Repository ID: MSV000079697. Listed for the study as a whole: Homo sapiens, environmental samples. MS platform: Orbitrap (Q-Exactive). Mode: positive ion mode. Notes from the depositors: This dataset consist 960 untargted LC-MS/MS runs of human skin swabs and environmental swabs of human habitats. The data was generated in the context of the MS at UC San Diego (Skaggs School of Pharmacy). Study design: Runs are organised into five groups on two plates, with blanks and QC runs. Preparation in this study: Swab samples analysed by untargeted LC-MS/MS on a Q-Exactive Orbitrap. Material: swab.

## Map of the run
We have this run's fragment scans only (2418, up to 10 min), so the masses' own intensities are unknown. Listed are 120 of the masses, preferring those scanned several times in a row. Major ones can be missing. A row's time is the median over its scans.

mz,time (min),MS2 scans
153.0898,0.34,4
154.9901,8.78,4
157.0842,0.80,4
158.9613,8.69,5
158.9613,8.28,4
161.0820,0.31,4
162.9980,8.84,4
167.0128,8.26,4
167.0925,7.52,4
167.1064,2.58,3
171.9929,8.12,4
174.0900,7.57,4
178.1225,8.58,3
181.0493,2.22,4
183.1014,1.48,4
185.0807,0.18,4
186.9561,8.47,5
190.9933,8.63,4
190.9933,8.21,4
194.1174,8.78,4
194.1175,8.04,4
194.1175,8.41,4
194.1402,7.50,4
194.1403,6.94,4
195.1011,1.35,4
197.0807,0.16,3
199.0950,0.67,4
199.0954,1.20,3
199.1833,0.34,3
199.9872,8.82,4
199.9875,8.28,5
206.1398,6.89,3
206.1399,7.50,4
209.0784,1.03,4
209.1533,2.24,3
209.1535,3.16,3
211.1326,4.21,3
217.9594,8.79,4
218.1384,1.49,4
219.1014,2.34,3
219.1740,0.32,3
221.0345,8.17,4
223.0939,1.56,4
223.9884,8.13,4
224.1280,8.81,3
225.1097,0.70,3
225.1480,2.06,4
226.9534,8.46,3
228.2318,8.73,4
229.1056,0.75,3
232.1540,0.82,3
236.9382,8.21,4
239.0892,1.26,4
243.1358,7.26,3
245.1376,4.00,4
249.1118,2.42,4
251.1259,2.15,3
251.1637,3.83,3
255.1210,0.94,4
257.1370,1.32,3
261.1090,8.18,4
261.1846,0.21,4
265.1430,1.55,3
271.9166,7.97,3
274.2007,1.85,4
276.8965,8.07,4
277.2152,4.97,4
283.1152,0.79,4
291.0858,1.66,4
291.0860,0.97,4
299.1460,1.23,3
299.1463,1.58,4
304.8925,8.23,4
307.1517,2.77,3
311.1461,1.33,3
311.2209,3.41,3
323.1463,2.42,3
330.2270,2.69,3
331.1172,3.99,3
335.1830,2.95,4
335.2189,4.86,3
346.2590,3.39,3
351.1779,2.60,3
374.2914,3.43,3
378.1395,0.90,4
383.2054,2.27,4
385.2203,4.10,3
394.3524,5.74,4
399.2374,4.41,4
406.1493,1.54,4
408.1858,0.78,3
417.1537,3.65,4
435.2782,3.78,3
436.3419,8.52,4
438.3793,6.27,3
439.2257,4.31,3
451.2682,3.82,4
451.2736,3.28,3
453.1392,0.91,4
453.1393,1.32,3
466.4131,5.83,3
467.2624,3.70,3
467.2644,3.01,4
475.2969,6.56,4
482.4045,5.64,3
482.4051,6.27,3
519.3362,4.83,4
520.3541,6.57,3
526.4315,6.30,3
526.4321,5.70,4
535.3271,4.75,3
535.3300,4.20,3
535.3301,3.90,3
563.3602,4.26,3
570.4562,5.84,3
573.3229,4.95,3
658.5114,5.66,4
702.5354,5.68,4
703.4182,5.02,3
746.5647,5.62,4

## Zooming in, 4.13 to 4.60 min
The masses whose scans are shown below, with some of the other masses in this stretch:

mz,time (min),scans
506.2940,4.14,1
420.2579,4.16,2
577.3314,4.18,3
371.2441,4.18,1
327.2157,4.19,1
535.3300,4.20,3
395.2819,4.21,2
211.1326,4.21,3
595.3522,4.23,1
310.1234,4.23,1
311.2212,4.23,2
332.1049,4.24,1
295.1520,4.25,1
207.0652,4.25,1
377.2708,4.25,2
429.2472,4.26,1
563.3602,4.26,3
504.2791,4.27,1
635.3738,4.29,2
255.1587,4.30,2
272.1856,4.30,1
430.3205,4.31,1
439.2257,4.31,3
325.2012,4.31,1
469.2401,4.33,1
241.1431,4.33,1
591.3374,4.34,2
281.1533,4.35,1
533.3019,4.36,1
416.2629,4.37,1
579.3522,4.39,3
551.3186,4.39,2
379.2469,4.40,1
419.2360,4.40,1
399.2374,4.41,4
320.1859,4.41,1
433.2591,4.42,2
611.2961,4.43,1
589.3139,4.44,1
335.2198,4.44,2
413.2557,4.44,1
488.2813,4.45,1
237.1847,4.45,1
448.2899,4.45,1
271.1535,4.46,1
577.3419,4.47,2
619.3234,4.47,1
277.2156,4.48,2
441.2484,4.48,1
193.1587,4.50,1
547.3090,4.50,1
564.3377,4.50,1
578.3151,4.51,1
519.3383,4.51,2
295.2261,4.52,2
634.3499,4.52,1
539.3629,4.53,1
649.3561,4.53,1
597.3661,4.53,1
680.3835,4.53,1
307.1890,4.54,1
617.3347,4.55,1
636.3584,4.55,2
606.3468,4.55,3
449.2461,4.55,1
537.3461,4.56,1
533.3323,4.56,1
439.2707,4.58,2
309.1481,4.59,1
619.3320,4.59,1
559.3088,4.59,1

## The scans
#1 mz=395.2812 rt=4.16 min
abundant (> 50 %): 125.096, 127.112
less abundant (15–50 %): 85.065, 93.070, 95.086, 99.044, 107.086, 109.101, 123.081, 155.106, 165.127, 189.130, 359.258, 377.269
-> Composition C23H39O5+; not identified further. Estimated probability 0.98.
Peaks:
- 377.269: C23H37O4+ (loss of H2O)
- 359.258: C23H35O3+ (loss of 2 H2O)
- 165.127: C11H17O+
- 155.106: C9H15O2+
- 127.112: C8H15O+
- 109.101: C8H13+
- 107.086: C8H11+
- 99.044: C5H7O2+
- 95.086: C7H11+
- 93.070: C7H9+
- 85.065: C5H9O+

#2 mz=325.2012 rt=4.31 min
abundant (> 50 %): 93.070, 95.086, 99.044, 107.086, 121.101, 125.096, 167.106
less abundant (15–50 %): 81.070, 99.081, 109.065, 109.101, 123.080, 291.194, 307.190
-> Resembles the [M+H-H2O]+ spectrum of FA 18:3;O2 (m/z 293.2111); the precursor differs by +O2. (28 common, 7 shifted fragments) That gives C18H29O5+. Suggests two more oxygens. The link is tentative.
Peaks:
- 307.190: C18H27O4+ (loss of H2O)
- 167.106: C10H15O2+
- 109.101: C8H13+
- 109.065: C7H9O+
- 107.086: C8H11+
- 99.044: C5H7O2+
- 95.086: C7H11+
- 93.070: C7H9+
- 81.070: C6H9+

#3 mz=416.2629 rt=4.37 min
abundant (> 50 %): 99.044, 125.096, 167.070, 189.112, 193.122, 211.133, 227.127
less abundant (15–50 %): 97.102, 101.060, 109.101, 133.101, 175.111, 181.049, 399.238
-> C21H38NO7+; most likely C21H34O7 as [M+NH4]+. No structure assigned. Estimated probability 0.86.
Peaks:
- 399.238: C21H35O7+ (loss of NH3)
- 227.127: C12H19O4+
- 211.133: C12H19O3+
- 193.122: C12H17O2+
- 189.112: C9H17O4+
- 181.049: C9H9O4+
- 175.111: C12H15O+
- 167.070: C9H11O3+
- 109.101: C8H13+
- 101.060: C5H9O2+
- 99.044: C5H7O2+
- 97.102: C7H13+

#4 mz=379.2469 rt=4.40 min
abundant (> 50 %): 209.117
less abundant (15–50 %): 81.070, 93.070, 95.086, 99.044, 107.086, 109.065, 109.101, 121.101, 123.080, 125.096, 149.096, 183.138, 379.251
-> Composition C22H35O5+; not identified further. Estimated probability 1.00.
Peaks:
- 379.251: C22H35O5+ precursor
- 209.117: C12H17O3+
- 183.138: C11H19O2+
- 109.101: C8H13+
- 109.065: C7H9O+
- 107.086: C8H11+
- 99.044: C5H7O2+
- 95.086: C7H11+
- 93.070: C7H9+
- 81.070: C6H9+

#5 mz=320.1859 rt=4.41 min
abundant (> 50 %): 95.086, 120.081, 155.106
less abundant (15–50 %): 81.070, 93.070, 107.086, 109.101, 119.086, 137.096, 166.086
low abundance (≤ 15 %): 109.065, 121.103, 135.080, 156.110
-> C18H26NO4+; most likely C18H25NO4 as [M+H]+. No structure assigned. Estimated probability 0.95.
Peaks:
- 166.086: C9H12NO2+
- 155.106: C9H15O2+
- 137.096: C9H13O+
- 120.081: C8H10N+
- 119.086: C9H11+
- 109.101: C8H13+
- 109.065: C7H9O+
- 107.086: C8H11+
- 95.086: C7H11+
- 93.070: C7H9+
- 81.070: C6H9+

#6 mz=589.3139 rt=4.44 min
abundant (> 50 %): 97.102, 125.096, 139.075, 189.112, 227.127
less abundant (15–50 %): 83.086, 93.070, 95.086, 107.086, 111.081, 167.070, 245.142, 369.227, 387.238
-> By mass alone: 111.081 C7H11O+, 107.086 C8H11+, 97.102 C7H13+, 95.086 C7H11+, 93.070 C7H9+, 83.086 C6H11+. Ranked ion formulas (unconfirmed): C36H45O7+ 0.22.

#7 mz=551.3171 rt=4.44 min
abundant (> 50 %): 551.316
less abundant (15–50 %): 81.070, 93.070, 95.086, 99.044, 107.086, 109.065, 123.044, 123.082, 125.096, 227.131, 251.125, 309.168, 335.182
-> By mass alone: 109.065 C7H9O+, 107.086 C8H11+, 99.044 C5H7O2+, 95.086 C7H11+, 93.070 C7H9+, 81.070 C6H9+. Ranked ion formulas (unconfirmed): C25H47N2O11+ 0.47.

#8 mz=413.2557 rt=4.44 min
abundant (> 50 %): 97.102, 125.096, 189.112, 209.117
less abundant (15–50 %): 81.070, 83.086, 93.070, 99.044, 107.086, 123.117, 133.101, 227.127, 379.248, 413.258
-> By mass alone: 123.117 C9H15+, 107.086 C8H11+, 99.044 C5H7O2+, 97.102 C7H13+, 93.070 C7H9+, 83.086 C6H11+, 81.070 C6H9+.

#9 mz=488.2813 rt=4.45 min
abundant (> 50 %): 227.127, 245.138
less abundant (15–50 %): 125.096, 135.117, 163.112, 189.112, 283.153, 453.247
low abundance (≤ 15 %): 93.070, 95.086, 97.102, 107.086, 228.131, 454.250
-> By mass alone: 135.117 C10H15+, 107.086 C8H11+, 97.102 C7H13+, 95.086 C7H11+, 93.070 C7H9+.

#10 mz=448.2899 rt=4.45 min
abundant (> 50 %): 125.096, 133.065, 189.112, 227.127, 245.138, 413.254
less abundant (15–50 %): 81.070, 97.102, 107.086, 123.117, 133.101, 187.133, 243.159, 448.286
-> Best ion formula, uncertain: C22H42NO8+.
Peaks:
- 448.286: C22H42NO8+ precursor
- 413.254: C22H37O7+ (loss of H2O + NH3)
- 245.138: C12H21O5+
- 243.159: C13H23O4+
- 227.127: C12H19O4+
- 189.112: C9H17O4+
- 187.133: C10H19O3+
- 133.065: C9H9O+
- 123.117: C9H15+
- 107.086: C8H11+
- 97.102: C7H13+
- 81.070: C6H9+

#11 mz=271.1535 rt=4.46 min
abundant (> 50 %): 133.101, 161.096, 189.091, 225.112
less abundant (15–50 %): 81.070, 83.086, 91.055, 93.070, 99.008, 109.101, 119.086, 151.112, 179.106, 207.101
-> A weak lead: FA 12:3;O3 ethyl ester, C14H22O5, [M+H]+. Estimated probability 0.51.
Peaks:
- 225.112: C12H17O4+ (loss of C2H6O)
- 207.101: C12H15O3+
- 189.091: C12H13O2+
- 179.106: C11H15O2+ (loss of C3H8O3)
- 161.096: C11H13O+
- 151.112: C10H15O+
- 119.086: C9H11+
- 109.101: C8H13+
- 99.008: C4H3O3+
- 93.070: C7H9+
- 91.055: C7H7+
- 83.086: C6H11+
- 81.070: C6H9+

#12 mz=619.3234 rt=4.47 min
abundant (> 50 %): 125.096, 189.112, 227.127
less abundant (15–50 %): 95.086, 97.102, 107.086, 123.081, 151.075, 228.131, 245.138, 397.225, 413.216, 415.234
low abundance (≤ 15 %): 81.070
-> Best ion formula, uncertain: C32H47N2O10+. This spectrum alone may not be enough to confirm it. Estimated probability 0.56.
Peaks:
- 415.234: C21H35O8+
- 413.216: C21H33O8+
- 397.225: C24H31NO4+•
- 245.138: C12H21O5+
- 227.127: C12H19O4+
- 189.112: C9H17O4+
- 151.075: C9H11O2+
- 107.086: C8H11+
- 97.102: C7H13+
- 95.086: C7H11+
- 81.070: C6H9+
Ranked candidates for C16H23NO5 [2M+H]+:
- COC(=O)C1(C(O)C2C=CCCC2)NC(=O)C2CCOC21C, p=0.27
- CN1C(=O)C(CCO)C2(C)OC(=O)C12C(O)C1C=CCCC1, p=0.03
- something else, p=0.70

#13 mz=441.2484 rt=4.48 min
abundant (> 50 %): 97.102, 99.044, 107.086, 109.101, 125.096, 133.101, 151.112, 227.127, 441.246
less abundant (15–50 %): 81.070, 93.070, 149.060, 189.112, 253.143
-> Best ion formula, uncertain: C23H37O8+. Estimated probability 0.56.
Peaks:
- 441.246: C23H37O8+ precursor
- 253.143: C14H21O4+
- 227.127: C12H19O4+
- 189.112: C9H17O4+
- 151.112: C10H15O+
- 149.060: C9H9O2+
- 109.101: C8H13+
- 107.086: C8H11+
- 99.044: C5H7O2+
- 97.102: C7H13+
- 93.070: C7H9+
- 81.070: C6H9+

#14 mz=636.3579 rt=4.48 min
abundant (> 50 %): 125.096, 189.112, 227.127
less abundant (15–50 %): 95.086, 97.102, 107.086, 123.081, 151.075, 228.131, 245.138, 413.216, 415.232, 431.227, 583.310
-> Best ion formula, uncertain: C30H54NO13+.
Peaks:
- 583.310: C30H47O11+ (loss of 2 H2O + NH3)
- 431.227: C21H35O9+
- 415.232: C21H35O8+
- 413.216: C21H33O8+
- 245.138: C12H21O5+
- 227.127: C12H19O4+
- 189.112: C9H17O4+
- 151.075: C9H11O2+
- 107.086: C8H11+
- 97.102: C7H13+
- 95.086: C7H11+

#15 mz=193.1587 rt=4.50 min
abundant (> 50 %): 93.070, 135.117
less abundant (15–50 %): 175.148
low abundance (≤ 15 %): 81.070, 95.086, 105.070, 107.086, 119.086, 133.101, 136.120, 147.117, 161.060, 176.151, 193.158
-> C13H21O+; most likely C13H20O as [M+H]+. No structure assigned. Estimated probability 0.80.
Peaks:
- 193.158: C13H21O+ precursor
- 175.148: C13H19+ (loss of H2O)
- 147.117: C11H15+ (loss of C2H6O)
- 135.117: C10H15+ (loss of C3H6O)
- 119.086: C9H11+ (loss of C4H10O)
- 107.086: C8H11+ (loss of C5H10O)
- 105.070: C8H9+ (loss of C5H12O)
- 95.086: C7H11+ (loss of C6H10O)
- 93.070: C7H9+
- 81.070: C6H9+
Ranked candidates for C13H20O [M+H]+:
- Ionone, CC(=O)C=CC1C(C)=CCCC1(C)C, p=0.10
- 1-(3-methyl-6-prop-1-en-2-ylcyclohex-2-en-1-yl)propan-2-one, C=C(C)C1CCC(C)=CC1CC(C)=O, p=0.05
- pseudoionone, CC(=O)C=CC=C(C)CCC=C(C)C, p=0.04
- something else, p=0.81

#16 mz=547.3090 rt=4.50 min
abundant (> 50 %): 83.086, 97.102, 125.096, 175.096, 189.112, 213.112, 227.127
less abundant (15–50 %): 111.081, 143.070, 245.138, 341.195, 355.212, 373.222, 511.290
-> Best ion formula, uncertain: C27H47O11+.
Peaks:
- 511.290: C27H43O9+ (loss of 2 H2O)
- 373.222: C19H33O7+
- 355.212: C19H31O6+
- 341.195: C18H29O6+
- 245.138: C12H21O5+
- 227.127: C12H19O4+
- 213.112: C11H17O4+
- 189.112: C9H17O4+
- 175.096: C8H15O4+
- 143.070: C7H11O3+
- 111.081: C7H11O+
- 97.102: C7H13+
- 83.086: C6H11+

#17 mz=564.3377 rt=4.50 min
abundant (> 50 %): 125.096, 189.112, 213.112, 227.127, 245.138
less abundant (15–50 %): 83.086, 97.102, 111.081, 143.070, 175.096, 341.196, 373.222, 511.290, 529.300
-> Best ion formula, uncertain: C27H50NO11+.
Peaks:
- 529.300: C27H45O10+ (loss of H2O + NH3)
- 511.290: C27H43O9+ (loss of 2 H2O + NH3)
- 373.222: C19H33O7+
- 341.196: C18H29O6+
- 245.138: C12H21O5+
- 227.127: C12H19O4+
- 213.112: C11H17O4+
- 189.112: C9H17O4+
- 175.096: C8H15O4+
- 143.070: C7H11O3+
- 111.081: C7H11O+
- 97.102: C7H13+
- 83.086: C6H11+

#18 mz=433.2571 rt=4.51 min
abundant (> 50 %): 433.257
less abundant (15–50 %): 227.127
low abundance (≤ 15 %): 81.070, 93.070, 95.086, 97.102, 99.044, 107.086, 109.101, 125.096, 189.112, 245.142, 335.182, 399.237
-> By mass alone: 109.101 C8H13+, 107.086 C8H11+, 99.044 C5H7O2+, 97.102 C7H13+, 95.086 C7H11+, 93.070 C7H9+, 81.070 C6H9+.

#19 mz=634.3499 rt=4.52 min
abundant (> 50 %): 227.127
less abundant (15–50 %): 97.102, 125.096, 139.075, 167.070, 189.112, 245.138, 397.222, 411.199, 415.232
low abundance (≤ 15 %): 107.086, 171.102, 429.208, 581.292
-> By mass alone: 171.102 C9H15O3+, 107.086 C8H11+, 97.102 C7H13+.

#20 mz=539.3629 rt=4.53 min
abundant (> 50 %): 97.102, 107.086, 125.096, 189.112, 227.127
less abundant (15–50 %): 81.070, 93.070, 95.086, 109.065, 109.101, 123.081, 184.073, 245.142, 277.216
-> By mass alone: 109.101 C8H13+, 109.065 C7H9O+, 107.086 C8H11+, 97.102 C7H13+, 95.086 C7H11+, 93.070 C7H9+, 81.070 C6H9+. Ranked ion formulas (unconfirmed): C27H57O6P2+ 0.44.

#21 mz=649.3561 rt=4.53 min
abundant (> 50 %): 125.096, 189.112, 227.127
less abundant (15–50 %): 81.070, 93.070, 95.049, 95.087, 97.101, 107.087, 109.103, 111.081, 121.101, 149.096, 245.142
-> By mass alone: 111.081 C7H11O+, 97.101 C7H13+, 95.049 C6H7O+, 93.070 C7H9+, 81.070 C6H9+.

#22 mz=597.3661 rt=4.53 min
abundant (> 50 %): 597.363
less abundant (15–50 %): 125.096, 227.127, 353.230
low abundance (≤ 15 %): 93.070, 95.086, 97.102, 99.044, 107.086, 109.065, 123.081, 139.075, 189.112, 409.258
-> By mass alone: 109.065 C7H9O+, 107.086 C8H11+, 99.044 C5H7O2+, 97.102 C7H13+, 95.086 C7H11+, 93.070 C7H9+.

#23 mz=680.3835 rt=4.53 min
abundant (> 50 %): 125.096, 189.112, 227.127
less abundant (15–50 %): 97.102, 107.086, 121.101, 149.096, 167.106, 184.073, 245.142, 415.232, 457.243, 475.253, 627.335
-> Best ion formula, uncertain: C32H58NO14+.
Peaks:
- 627.335: C32H51O12+ (loss of 2 H2O + NH3)
- 475.253: C23H39O10+
- 457.243: C23H37O9+
- 415.232: C21H35O8+
- 245.142: C15H19NO2+•
- 227.127: C12H19O4+
- 189.112: C9H17O4+
- 167.106: C10H15O2+
- 107.086: C8H11+
- 97.102: C7H13+

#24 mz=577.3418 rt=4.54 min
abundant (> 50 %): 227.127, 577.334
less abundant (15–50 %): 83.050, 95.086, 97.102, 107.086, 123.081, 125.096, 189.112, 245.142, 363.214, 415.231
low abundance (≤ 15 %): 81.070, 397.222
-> By mass alone: 107.086 C8H11+, 97.102 C7H13+, 95.086 C7H11+, 83.050 C5H7O+, 81.070 C6H9+.

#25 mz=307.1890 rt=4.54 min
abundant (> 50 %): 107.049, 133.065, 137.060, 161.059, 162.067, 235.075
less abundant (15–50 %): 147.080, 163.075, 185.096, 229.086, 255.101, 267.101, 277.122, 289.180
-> Best ion formula, uncertain: C18H27O4+. This scan alone may not settle the call. Estimated probability 0.74.
Peaks:
- 289.180: C18H25O3+ (loss of H2O)
- 163.075: C10H11O2+
- 162.067: C10H10O2+•
- 161.059: C10H9O2+
- 147.080: C10H11O+
- 137.060: C8H9O2+
- 133.065: C9H9O+
- 107.049: C7H7O+

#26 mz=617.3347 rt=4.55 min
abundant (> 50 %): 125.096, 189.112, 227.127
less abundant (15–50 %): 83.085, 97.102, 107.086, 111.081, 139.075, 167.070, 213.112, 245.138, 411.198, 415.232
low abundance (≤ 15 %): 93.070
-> By mass alone: 111.081 C7H11O+, 107.086 C8H11+, 97.102 C7H13+, 93.070 C7H9+, 83.085 C6H11+. Ranked ion formulas (unconfirmed): C31H53O10S+ 0.11.

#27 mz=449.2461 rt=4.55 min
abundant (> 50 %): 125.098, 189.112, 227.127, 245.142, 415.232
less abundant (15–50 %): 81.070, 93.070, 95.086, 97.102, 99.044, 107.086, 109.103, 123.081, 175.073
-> By mass alone: 107.086 C8H11+, 99.044 C5H7O2+, 97.102 C7H13+, 95.086 C7H11+, 93.070 C7H9+, 81.070 C6H9+.

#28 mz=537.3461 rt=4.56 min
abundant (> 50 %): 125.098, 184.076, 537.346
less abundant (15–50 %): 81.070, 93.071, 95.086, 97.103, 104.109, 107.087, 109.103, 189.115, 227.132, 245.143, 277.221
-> By mass alone: 95.086 C7H11+, 81.070 C6H9+.

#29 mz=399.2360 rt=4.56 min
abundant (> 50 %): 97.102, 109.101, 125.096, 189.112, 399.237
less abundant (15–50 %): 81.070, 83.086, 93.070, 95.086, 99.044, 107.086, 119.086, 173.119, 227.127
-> Appears at about the same time as scan 3, and the two masses fit one molecule, C21H34O7, as [M+NH4]+ there and [M+H]+ here. So this ion is probably C21H35O7+.
Peaks:
- 399.237: C21H35O7+ precursor
- 227.127: C12H19O4+
- 189.112: C9H17O4+
- 119.086: C9H11+
- 109.101: C8H13+
- 107.086: C8H11+
- 99.044: C5H7O2+
- 97.102: C7H13+
- 95.086: C7H11+
- 93.070: C7H9+
- 83.086: C6H11+
- 81.070: C6H9+

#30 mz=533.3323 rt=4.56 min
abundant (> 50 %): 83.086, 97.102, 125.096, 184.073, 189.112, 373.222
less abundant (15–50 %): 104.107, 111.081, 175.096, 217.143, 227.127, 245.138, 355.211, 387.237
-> By mass alone: 111.081 C7H11O+, 104.107 C5H14NO+, 97.102 C7H13+, 83.086 C6H11+. Ranked ion formulas (unconfirmed): C28H45N4O6+ 0.19.

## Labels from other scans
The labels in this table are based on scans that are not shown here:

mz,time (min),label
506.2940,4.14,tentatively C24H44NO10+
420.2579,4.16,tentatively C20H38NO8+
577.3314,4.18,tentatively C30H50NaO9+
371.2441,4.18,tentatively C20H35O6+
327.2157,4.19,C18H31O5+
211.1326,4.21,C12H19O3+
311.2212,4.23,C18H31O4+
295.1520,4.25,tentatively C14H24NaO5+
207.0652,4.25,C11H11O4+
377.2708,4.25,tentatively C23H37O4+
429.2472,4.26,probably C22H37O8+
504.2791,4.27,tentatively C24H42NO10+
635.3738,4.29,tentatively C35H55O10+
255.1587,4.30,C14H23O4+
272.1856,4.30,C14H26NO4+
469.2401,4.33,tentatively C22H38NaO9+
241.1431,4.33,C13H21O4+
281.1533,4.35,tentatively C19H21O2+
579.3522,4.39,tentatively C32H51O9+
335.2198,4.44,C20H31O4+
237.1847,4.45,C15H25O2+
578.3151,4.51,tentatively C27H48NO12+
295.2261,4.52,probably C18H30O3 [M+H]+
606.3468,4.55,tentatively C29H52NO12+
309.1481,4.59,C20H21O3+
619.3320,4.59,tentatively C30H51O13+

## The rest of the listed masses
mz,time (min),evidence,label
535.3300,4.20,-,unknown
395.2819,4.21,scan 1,C23H39O5+
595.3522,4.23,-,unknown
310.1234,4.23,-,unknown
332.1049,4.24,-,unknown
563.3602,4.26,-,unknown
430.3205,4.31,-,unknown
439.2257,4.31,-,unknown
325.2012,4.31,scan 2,C18H29O5+
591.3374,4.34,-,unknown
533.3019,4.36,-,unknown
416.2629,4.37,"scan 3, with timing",probably [M+NH4]+ of the molecule that gives 399.2374 (C21H34O7)
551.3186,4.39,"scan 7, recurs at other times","unknown (perhaps background, or a peak's tail)"
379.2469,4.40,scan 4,C22H35O5+
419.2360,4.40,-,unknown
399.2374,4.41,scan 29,probably C21H34O7 [M+H]+
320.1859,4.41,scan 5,probably C18H25NO4 [M+H]+
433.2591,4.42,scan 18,unknown
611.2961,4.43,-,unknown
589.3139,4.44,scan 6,unknown
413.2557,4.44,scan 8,unknown
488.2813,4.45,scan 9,unknown
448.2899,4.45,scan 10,tentatively C22H42NO8+
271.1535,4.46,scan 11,"tentatively FA 12:3;O3 ethyl ester, C14H22O5 [M+H]+"
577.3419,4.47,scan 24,unknown
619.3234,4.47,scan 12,tentatively C32H47N2O10+
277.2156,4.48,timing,probably [M+H-H2O]+ of the molecule that gives 295.2261 (C18H30O3)
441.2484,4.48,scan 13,tentatively C23H37O8+
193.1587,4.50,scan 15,probably C13H20O [M+H]+
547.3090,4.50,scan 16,tentatively C27H47O11+
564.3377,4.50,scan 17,tentatively C27H50NO11+
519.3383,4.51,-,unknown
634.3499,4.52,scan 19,unknown
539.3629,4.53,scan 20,unknown
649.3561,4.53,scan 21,unknown
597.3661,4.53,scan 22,unknown
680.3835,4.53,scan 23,tentatively C32H58NO14+
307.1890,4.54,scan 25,tentatively C18H27O4+
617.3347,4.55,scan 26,unknown
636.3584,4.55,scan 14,tentatively C30H54NO13+
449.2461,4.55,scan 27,unknown
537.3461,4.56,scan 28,unknown
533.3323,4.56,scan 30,unknown
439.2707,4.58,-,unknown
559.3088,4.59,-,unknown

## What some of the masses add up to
- At 4.41 min, 2 masses probably come from one molecule, C21H34O7: 399.2374 [M+H]+ and 416.2629 [M+NH4]+.
- At 4.52 min, 2 masses probably come from one molecule, C18H30O3: 295.2261 [M+H]+ and 277.2156 [M+H-H2O]+.